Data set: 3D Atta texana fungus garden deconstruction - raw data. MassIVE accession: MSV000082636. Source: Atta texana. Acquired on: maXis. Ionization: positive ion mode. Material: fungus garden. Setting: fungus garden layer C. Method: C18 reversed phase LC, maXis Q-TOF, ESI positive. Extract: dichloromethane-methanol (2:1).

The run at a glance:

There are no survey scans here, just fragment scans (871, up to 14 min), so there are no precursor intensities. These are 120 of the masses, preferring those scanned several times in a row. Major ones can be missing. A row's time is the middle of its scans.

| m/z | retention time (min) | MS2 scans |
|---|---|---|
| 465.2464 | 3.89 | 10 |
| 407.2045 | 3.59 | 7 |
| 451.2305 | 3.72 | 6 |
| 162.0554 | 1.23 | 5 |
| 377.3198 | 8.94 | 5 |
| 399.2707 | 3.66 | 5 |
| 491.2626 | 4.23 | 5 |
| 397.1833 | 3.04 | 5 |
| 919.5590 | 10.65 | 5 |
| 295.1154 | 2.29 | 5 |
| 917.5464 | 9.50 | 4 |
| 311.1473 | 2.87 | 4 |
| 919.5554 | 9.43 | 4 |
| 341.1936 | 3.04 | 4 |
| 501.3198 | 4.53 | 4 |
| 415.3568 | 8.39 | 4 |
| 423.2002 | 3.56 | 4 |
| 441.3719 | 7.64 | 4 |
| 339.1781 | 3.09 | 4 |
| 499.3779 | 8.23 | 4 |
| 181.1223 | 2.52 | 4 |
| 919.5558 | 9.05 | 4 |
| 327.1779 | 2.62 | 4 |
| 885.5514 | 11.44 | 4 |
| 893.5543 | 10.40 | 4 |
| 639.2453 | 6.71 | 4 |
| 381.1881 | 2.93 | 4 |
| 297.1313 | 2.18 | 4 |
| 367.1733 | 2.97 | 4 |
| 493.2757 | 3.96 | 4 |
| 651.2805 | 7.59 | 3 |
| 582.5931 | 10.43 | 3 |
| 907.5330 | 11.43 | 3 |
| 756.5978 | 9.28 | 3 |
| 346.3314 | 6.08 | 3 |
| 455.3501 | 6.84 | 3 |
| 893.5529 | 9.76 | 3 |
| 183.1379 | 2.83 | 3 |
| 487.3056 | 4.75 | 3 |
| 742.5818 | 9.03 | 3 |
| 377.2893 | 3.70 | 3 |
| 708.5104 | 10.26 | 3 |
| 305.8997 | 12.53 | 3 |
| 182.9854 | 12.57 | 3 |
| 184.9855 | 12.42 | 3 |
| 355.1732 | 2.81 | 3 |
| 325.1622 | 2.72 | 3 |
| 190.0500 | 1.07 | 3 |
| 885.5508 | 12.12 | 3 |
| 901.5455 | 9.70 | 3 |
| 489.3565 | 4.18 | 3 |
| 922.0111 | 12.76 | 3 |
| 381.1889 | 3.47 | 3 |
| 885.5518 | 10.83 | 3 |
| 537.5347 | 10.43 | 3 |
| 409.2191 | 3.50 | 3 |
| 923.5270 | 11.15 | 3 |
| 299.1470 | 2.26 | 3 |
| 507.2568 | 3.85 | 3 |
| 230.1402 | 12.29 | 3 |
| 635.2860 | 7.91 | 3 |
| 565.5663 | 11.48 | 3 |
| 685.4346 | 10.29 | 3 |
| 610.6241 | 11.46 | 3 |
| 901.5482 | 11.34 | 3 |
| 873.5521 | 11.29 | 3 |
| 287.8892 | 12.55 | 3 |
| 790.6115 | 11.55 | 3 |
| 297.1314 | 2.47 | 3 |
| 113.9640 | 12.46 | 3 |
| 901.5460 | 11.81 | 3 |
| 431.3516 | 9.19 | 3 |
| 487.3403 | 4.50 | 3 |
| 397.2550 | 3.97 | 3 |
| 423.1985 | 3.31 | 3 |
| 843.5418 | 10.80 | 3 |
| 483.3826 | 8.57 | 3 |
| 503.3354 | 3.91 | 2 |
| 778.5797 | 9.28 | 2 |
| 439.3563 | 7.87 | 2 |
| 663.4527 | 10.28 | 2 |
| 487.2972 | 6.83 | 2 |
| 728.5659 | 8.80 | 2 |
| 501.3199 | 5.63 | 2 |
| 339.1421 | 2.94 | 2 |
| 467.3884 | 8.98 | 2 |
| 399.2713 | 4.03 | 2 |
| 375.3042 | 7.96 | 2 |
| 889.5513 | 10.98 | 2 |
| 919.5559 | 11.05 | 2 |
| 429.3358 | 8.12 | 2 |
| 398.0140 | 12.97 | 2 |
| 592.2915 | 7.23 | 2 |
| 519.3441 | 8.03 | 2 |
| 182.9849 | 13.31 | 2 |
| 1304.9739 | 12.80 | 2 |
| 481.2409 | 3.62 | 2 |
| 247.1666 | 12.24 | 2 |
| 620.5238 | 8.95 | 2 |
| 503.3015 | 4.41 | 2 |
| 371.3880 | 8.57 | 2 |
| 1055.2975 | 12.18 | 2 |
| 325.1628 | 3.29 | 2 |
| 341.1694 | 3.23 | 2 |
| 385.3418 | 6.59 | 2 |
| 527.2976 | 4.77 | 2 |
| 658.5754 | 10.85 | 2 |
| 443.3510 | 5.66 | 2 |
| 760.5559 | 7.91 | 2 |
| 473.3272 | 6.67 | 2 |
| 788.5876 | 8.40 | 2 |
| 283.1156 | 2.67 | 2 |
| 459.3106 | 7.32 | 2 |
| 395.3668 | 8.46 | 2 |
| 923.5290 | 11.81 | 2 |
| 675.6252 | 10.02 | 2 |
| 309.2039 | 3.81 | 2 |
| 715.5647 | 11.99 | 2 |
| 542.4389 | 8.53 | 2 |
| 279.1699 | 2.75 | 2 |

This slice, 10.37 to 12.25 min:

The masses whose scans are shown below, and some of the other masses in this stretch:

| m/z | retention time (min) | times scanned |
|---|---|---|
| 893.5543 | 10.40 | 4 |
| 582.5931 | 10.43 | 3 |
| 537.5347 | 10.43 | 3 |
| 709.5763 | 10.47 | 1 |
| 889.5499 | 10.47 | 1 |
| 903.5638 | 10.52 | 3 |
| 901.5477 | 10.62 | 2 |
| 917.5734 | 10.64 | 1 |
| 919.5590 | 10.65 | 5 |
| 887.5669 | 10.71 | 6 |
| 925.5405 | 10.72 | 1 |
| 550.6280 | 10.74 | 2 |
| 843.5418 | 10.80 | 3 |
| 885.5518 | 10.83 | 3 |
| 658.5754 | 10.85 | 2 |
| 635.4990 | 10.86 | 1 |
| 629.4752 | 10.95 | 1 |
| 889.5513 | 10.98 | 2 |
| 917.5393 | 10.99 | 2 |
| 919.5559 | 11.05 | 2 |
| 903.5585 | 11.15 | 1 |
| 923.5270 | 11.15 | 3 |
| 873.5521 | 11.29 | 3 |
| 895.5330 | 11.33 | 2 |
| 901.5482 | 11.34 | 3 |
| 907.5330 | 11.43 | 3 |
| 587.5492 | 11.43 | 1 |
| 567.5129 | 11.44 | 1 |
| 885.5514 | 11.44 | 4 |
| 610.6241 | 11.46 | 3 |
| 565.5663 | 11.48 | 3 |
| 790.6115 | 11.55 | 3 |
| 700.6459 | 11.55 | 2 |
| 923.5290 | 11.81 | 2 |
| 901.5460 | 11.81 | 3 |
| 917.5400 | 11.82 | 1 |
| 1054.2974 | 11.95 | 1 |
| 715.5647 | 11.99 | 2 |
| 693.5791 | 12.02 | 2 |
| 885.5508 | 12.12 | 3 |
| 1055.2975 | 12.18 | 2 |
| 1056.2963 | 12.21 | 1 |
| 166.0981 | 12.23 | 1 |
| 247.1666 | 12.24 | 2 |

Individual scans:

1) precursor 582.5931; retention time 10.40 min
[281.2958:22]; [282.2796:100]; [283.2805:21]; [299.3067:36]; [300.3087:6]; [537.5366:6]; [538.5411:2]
Ion C36H76N3O2+, likely [M+NH4]+ of C36H72N2O2; structure open. (p = 0.70).
Assigned peaks: m/z 281.2958 C18H37N2+; m/z 282.2796 C18H36NO+; m/z 299.3067 C18H39N2O+; m/z 537.5366 C34H69N2O2+ (loss of C2H7N)
Ranked candidates for C36H72N2O2 [M+NH4]+: N-[2-(hexadecanoylamino)ethyl]octadecanamide, CCCCCCCCCCCCCCCCCC(=O)NCCNC(=O)CCCCCCCCCCCCCCC 0.48; not listed 0.52

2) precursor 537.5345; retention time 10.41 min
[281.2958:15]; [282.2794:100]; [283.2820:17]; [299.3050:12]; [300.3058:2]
[M+H]+ of C34H68N2O2; a weak lead is N-[2-(hexadecanoylamino)ethyl]hexadecanamide, CCCCCCCCCCCCCCCC(=O)NCCNC(=O)CCCCCCCCCCCCCCC or something close to it. (p = 0.68). Class: Fatty Acyls.
Assigned peaks: m/z 281.2958 C18H37N2+; m/z 282.2794 C18H36NO+; m/z 299.3050 C18H39N2O+

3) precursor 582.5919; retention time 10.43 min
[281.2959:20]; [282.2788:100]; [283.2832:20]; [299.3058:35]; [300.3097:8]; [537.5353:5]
[M+NH4]+ of C36H72N2O2; probably N-[2-(hexadecanoylamino)ethyl]octadecanamide, CCCCCCCCCCCCCCCCCC(=O)NCCNC(=O)CCCCCCCCCCCCCCC or a near isomer. (p = 0.71).
Assigned peaks: m/z 281.2959 C18H37N2+; m/z 282.2788 C18H36NO+; m/z 299.3058 C18H39N2O+; m/z 537.5353 C34H69N2O2+ (loss of C2H7N)

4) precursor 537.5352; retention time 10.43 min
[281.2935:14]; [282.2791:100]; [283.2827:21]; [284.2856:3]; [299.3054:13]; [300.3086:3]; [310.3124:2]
[M+H]+ of C34H68N2O2; a weak lead is N-[2-(hexadecanoylamino)ethyl]hexadecanamide, CCCCCCCCCCCCCCCC(=O)NCCNC(=O)CCCCCCCCCCCCCCC or something close to it. (p = 0.68). Class: Fatty Acyls.
Assigned peaks: m/z 281.2935 C18H37N2+; m/z 282.2791 C18H36NO+; m/z 299.3054 C18H39N2O+

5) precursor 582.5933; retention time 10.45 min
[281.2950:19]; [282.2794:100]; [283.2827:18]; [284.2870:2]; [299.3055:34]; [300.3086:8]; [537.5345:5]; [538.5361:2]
[M+NH4]+ of C36H72N2O2; probably N-[2-(hexadecanoylamino)ethyl]octadecanamide, CCCCCCCCCCCCCCCCCC(=O)NCCNC(=O)CCCCCCCCCCCCCCC or a near isomer. (p = 0.71).
Assigned peaks: m/z 281.2950 C18H37N2+; m/z 282.2794 C18H36NO+; m/z 299.3055 C18H39N2O+; m/z 537.5345 C34H69N2O2+ (loss of C2H7N)

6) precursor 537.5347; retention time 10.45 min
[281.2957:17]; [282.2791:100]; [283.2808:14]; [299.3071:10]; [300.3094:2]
[M+H]+ of C34H68N2O2; a weak lead is N-[2-(hexadecanoylamino)ethyl]hexadecanamide, CCCCCCCCCCCCCCCC(=O)NCCNC(=O)CCCCCCCCCCCCCCC or something close to it. (p = 0.68). Class: Fatty Acyls.
Assigned peaks: m/z 281.2957 C18H37N2+; m/z 282.2791 C18H36NO+

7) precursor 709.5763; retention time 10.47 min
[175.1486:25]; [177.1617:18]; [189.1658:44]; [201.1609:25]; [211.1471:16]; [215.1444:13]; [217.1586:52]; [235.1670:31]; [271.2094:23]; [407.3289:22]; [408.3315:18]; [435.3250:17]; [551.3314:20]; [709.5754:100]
Best ion formula, uncertain: C46H77O5+.

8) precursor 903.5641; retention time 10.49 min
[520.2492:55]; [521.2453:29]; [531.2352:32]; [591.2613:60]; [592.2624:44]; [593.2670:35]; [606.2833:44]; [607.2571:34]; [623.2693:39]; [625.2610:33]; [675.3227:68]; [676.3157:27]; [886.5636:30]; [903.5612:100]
Ion C55H75N4O7+, likely [M+H]+ of C55H74N4O7; structure open. This scan alone may not settle the call. (p = 0.77).
Assigned peaks: m/z 520.2492 C34H34NO4+; m/z 521.2453 C33H33N2O4+; m/z 531.2352 C32H35O7+; m/z 591.2613 C35H35N4O5+; m/z 593.2670 C36H37N2O6+; m/z 606.2833 C38H40NO6+; m/z 607.2571 C35H35N4O6+; m/z 676.3157 C41H44N2O7+•; m/z 886.5636 C55H74N4O6+•

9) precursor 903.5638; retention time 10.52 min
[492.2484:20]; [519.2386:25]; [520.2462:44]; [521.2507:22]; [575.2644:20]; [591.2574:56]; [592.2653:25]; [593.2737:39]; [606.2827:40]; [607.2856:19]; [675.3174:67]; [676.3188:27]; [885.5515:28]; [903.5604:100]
Ion C55H75N4O7+, likely [M+H]+ of C55H74N4O7; structure open. (p = 0.77).
Assigned peaks: m/z 492.2484 C28H34N3O5+; m/z 575.2644 C35H35N4O4+; m/z 591.2574 C35H35N4O5+; m/z 592.2653 C35H36N4O5+•; m/z 593.2737 C35H37N4O5+; m/z 606.2827 C38H40NO6+; m/z 675.3174 C40H43N4O6+; m/z 885.5515 C55H73N4O6+ (loss of H2O); m/z 903.5604 precursor

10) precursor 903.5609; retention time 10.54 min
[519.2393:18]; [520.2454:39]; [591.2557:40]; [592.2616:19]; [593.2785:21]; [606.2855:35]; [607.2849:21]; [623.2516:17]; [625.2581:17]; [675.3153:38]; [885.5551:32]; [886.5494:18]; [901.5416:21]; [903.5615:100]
Ion C55H75N4O7+, likely [M+H]+ of C55H74N4O7; structure open. (p = 0.81). Class: Tetrapyrroles and derivatives.
Assigned peaks: m/z 593.2785 C37H39NO6+•; m/z 606.2855 C38H40NO6+; m/z 623.2516 C35H35N4O7+; m/z 675.3153 C40H43N4O6+; m/z 885.5551 C55H73N4O6+ (loss of H2O); m/z 903.5615 precursor

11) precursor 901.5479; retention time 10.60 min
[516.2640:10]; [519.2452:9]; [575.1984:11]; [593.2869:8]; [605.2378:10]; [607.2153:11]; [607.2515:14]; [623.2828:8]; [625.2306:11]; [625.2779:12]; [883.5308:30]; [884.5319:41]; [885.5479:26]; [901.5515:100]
Best ion formula, uncertain: C55H73N4O7+. This scan alone may not settle the call.

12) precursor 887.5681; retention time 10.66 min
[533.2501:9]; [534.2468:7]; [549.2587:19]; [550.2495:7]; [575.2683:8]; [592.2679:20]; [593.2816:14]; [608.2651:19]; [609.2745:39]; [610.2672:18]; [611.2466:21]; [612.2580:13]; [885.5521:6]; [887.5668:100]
Best ion formula, uncertain: C55H75N4O6+.

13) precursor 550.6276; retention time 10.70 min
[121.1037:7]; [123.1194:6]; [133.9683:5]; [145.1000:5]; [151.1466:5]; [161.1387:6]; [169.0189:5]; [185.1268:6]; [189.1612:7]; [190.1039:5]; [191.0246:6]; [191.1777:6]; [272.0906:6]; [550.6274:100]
Best ion formula, uncertain: C38H80N+.

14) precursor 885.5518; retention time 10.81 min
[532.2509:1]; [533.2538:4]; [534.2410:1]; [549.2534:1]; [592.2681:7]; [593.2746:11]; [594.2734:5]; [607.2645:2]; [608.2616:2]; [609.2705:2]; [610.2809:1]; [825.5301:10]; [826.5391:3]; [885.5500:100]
Ion C55H73N4O6+, likely [M+H]+ of C55H72N4O6; structure open. (p = 0.75). Class: Tetrapyrroles and derivatives. This scan alone may not settle the call.
Assigned peaks: m/z 533.2538 C33H33N4O3+; m/z 534.2410 C33H32N3O4+; m/z 549.2534 C35H35NO5+•; m/z 592.2681 C37H38NO6+; m/z 593.2746 C35H37N4O5+; m/z 607.2645 C36H37N3O6+•; m/z 608.2616 C35H36N4O6+•; m/z 609.2705 C35H37N4O6+; m/z 825.5301 C53H69N4O4+ (loss of C2H4O2); m/z 885.5500 precursor
Ranked candidates for C55H72N4O6 [M+H]+: Pheophytin-b, C=Cc1c(C)c2cc3nc(c4c5[nH]c(cc6nc(cc1[nH]2)C(C=O)=C6CC)c(C)c5C(=O)C4C(=O)OC)C(CCC(=O)OCC=C(C)CCCC(C)CCCC(C)CCCC(C)C)C3C 0.16; C=CC1=C(C)c2cc3[nH]c(c4c5nc(cc6[nH]c(cc1n2)c(C=O)c6CC)C(C)=C5C(=O)C4C(=O)OC)C(CCC(=O)OCC=C(C)CCCC(C)CCCC(C)CCCC(C)C)C3C 0.08; CCC1=C(C)c2cc3[nH]c(cc4nc(c5c6[nH]c(cc1n2)c(C)c6C(O)=C5C(=O)OC)C(CCC(=O)OCC=C(C)CCCC(C)CCCC(C)CCCC(C)C)=C4C)c(C)c3C(C)=O 0.03; CCC1=C(C)c2cc3[nH]c(cc4nc(c5c6[nH]c(cc1n2)c(C)c6C(=O)C=5C(=O)OC)C(CCC(=O)OCC=C(C)CCCC(C)CCCC(C)CCCC(C)C)=C4C)c(C)c3=C(C)O 0.03; C=CC1=C(CO)c2cc3[nH]c(cc4nc(c5c6[nH]c(cc1n2)c(C)c6C(O)=C5C(=O)OC)C(CCC(=O)OCC=C(C)CCCC(C)CCCC(C)CCCC(C)C)C4C)c(C)c3C=C 0.03; not listed 0.67

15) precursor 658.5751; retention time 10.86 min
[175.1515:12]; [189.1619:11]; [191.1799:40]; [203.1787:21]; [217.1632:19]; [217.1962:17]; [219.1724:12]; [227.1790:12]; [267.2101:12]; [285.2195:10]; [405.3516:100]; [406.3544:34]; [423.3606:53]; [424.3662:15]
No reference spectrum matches. No formula scored well.

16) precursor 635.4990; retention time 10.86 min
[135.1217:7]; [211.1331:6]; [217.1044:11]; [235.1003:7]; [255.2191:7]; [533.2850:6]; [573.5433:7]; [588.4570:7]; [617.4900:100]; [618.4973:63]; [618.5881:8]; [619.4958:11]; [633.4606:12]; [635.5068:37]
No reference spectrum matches. Tentative formulas, best first: C37H67N2O6+ 0.85. If right, neutral C37H66N2O6, [M+H]+. Assuming C37H67N2O6+: assigned ions: 617.4900 C37H65N2O5+, 211.1331 C12H19O3+. Losses from the precursor: H2O to 617.4900.

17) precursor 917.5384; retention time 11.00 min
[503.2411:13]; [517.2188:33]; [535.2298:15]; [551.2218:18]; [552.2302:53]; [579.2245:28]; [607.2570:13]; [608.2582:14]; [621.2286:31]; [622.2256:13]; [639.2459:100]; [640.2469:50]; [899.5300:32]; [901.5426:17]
Best ion formula, uncertain: C55H73N4O8+. (p = 0.59).
Assigned peaks: m/z 517.2188 C29H31N3O6+•; m/z 535.2298 C31H35O8+; m/z 552.2302 C38H32O4+•; m/z 579.2245 C33H31N4O6+; m/z 607.2570 C35H35N4O6+; m/z 639.2459 C35H35N4O8+; m/z 899.5300 C55H71N4O7+ (loss of H2O)

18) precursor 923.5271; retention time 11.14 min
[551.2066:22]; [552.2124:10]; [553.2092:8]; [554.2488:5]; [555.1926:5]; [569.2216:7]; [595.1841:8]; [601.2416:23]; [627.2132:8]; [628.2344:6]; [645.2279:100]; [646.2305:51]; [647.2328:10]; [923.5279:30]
Best ion formula, uncertain: C55H72N4NaO7+. This scan alone may not settle the call.

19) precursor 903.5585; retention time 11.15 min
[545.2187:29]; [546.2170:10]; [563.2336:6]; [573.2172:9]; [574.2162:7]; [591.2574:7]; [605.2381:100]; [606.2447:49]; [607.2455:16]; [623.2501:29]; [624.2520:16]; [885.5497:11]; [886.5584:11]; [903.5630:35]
Best ion formula, uncertain: C55H75N4O7+. (p = 0.51).
Assigned peaks: m/z 545.2187 C33H29N4O4+; m/z 546.2170 C34H30N2O5+•; m/z 591.2574 C35H35N4O5+; m/z 605.2381 C35H33N4O6+; m/z 606.2447 C35H34N4O6+•; m/z 623.2501 C35H35N4O7+; m/z 885.5497 C55H73N4O6+ (loss of H2O); m/z 886.5584 C55H74N4O6+•; m/z 903.5630 precursor
Ranked candidates for C55H74N4O7 [M+H]+: C=Cc1c(C)c2cc3nc(c4c5[nH]c(cc6nc(cc1[nH]2)C(C=O)=C6CC)c(C)c5C(=O)C4(O)C(=O)OC)C(CCC(=O)OCCC(C)CCCC(C)CCCC(C)CCCC(C)C)C3C (in silico) 0.10; not listed 0.90

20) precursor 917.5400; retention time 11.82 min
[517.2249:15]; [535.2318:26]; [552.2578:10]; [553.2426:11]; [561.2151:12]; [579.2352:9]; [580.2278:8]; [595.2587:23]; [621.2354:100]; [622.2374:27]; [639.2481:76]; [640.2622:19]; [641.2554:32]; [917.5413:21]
Best ion formula, uncertain: C55H73N4O8+. (p = 0.56). Class: Tetrapyrroles and derivatives.
Assigned peaks: m/z 517.2249 C32H29N4O3+; m/z 552.2578 C31H38NO8+; m/z 553.2426 C32H33N4O5+; m/z 561.2151 C33H29N4O5+; m/z 579.2352 C36H35O7+; m/z 595.2587 C36H37NO7+•; m/z 621.2354 C35H33N4O7+; m/z 640.2622 C36H38N3O8+; m/z 917.5413 precursor

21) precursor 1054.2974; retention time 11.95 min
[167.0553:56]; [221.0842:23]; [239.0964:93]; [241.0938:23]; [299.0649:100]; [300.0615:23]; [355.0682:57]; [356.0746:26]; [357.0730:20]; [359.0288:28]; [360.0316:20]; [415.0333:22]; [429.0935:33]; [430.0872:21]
Reads as siloxane background ion. (p = 0.95)

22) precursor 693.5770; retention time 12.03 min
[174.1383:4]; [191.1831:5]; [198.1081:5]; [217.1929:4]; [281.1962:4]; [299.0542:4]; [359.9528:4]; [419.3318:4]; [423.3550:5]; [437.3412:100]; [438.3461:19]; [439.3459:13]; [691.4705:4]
Best ion formula, uncertain: C46H77O4+. This scan alone may not settle the call. (p = 0.73).
Assigned peaks: m/z 419.3318 C30H43O+; m/z 437.3412 C30H45O2+

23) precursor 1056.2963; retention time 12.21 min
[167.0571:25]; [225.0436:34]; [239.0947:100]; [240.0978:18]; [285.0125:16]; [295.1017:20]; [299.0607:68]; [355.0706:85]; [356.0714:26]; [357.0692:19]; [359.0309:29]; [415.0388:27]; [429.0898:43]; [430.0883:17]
Reads as siloxane background ion. (p = 0.95)

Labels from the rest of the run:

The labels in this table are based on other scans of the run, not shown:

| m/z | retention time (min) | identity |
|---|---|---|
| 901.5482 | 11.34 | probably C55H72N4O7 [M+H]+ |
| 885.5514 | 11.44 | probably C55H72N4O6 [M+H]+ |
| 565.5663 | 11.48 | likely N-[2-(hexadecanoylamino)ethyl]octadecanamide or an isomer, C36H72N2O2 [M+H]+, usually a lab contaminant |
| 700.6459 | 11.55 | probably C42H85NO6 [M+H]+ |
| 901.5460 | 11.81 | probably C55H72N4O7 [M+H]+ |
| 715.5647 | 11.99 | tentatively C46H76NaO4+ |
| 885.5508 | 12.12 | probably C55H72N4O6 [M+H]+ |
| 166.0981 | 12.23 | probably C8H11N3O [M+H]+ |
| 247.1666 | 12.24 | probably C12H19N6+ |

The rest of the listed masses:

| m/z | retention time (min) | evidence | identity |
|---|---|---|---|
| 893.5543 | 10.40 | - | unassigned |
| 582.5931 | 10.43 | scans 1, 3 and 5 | likely N-[2-(hexadecanoylamino)ethyl]octadecanamide or an isomer, C36H72N2O2 [M+NH4]+, usually a lab contaminant |
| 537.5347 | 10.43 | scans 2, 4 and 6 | tentatively N-[2-(hexadecanoylamino)ethyl]hexadecanamide or an isomer, C34H68N2O2 [M+H]+, usually a lab contaminant |
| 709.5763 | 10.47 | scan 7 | tentatively C46H77O5+ |
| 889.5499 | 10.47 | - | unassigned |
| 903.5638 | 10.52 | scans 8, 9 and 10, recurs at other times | probably C55H74N4O7 [M+H]+ (perhaps background, or a peak's tail) |
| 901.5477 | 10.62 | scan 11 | tentatively C55H73N4O7+ |
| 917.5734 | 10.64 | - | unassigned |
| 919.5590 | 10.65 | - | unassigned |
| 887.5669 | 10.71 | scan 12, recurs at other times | tentatively C55H75N4O6+ (perhaps background, or a peak's tail) |
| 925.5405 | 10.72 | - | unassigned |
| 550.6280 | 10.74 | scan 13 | tentatively C38H80N+ |
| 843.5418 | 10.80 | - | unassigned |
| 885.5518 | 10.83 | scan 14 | probably C55H72N4O6 [M+H]+ |
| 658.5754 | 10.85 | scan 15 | unassigned |
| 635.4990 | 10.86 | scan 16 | unassigned |
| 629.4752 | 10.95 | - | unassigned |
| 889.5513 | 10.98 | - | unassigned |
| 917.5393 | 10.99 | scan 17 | tentatively C55H73N4O8+ |
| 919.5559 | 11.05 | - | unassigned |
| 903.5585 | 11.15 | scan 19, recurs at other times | tentatively C55H75N4O7+ (perhaps background, or a peak's tail) |
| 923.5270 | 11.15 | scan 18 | tentatively C55H72N4NaO7+ |
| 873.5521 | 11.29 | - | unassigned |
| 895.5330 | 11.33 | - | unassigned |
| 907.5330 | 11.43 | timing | probably [M+Na]+ of the molecule that gives 885.5514 (C55H72N4O6) |
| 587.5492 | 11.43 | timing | probably [M+Na]+ of the molecule that gives 565.5663 (likely N-[2-(hexadecanoylamino)ethyl]octadecanamide or an isomer), usually a lab contaminant |
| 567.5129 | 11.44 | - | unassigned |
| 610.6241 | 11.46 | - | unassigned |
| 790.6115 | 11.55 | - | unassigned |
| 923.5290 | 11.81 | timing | probably [M+Na]+ of the molecule that gives 901.5460 (C55H72N4O7) |
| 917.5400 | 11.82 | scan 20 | tentatively C55H73N4O8+ |
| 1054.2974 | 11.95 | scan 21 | probably a siloxane background ion |
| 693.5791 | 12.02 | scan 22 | tentatively C46H77O4+ |
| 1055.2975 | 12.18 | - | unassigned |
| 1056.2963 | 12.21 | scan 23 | probably a siloxane background ion |

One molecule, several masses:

- At 11.44 min, 2 masses probably come from one molecule, C55H72N4O6: 885.5514 [M+H]+ and 907.5330 [M+Na]+.
- At 11.48 min, 2 masses probably come from one molecule, likely N-[2-(hexadecanoylamino)ethyl]octadecanamide or an isomer (C36H72N2O2), usually a lab contaminant: 565.5663 [M+H]+ and 587.5492 [M+Na]+.
- At 11.81 min, 2 masses probably come from one molecule, C55H72N4O7: 901.5460 [M+H]+ and 923.5290 [M+Na]+.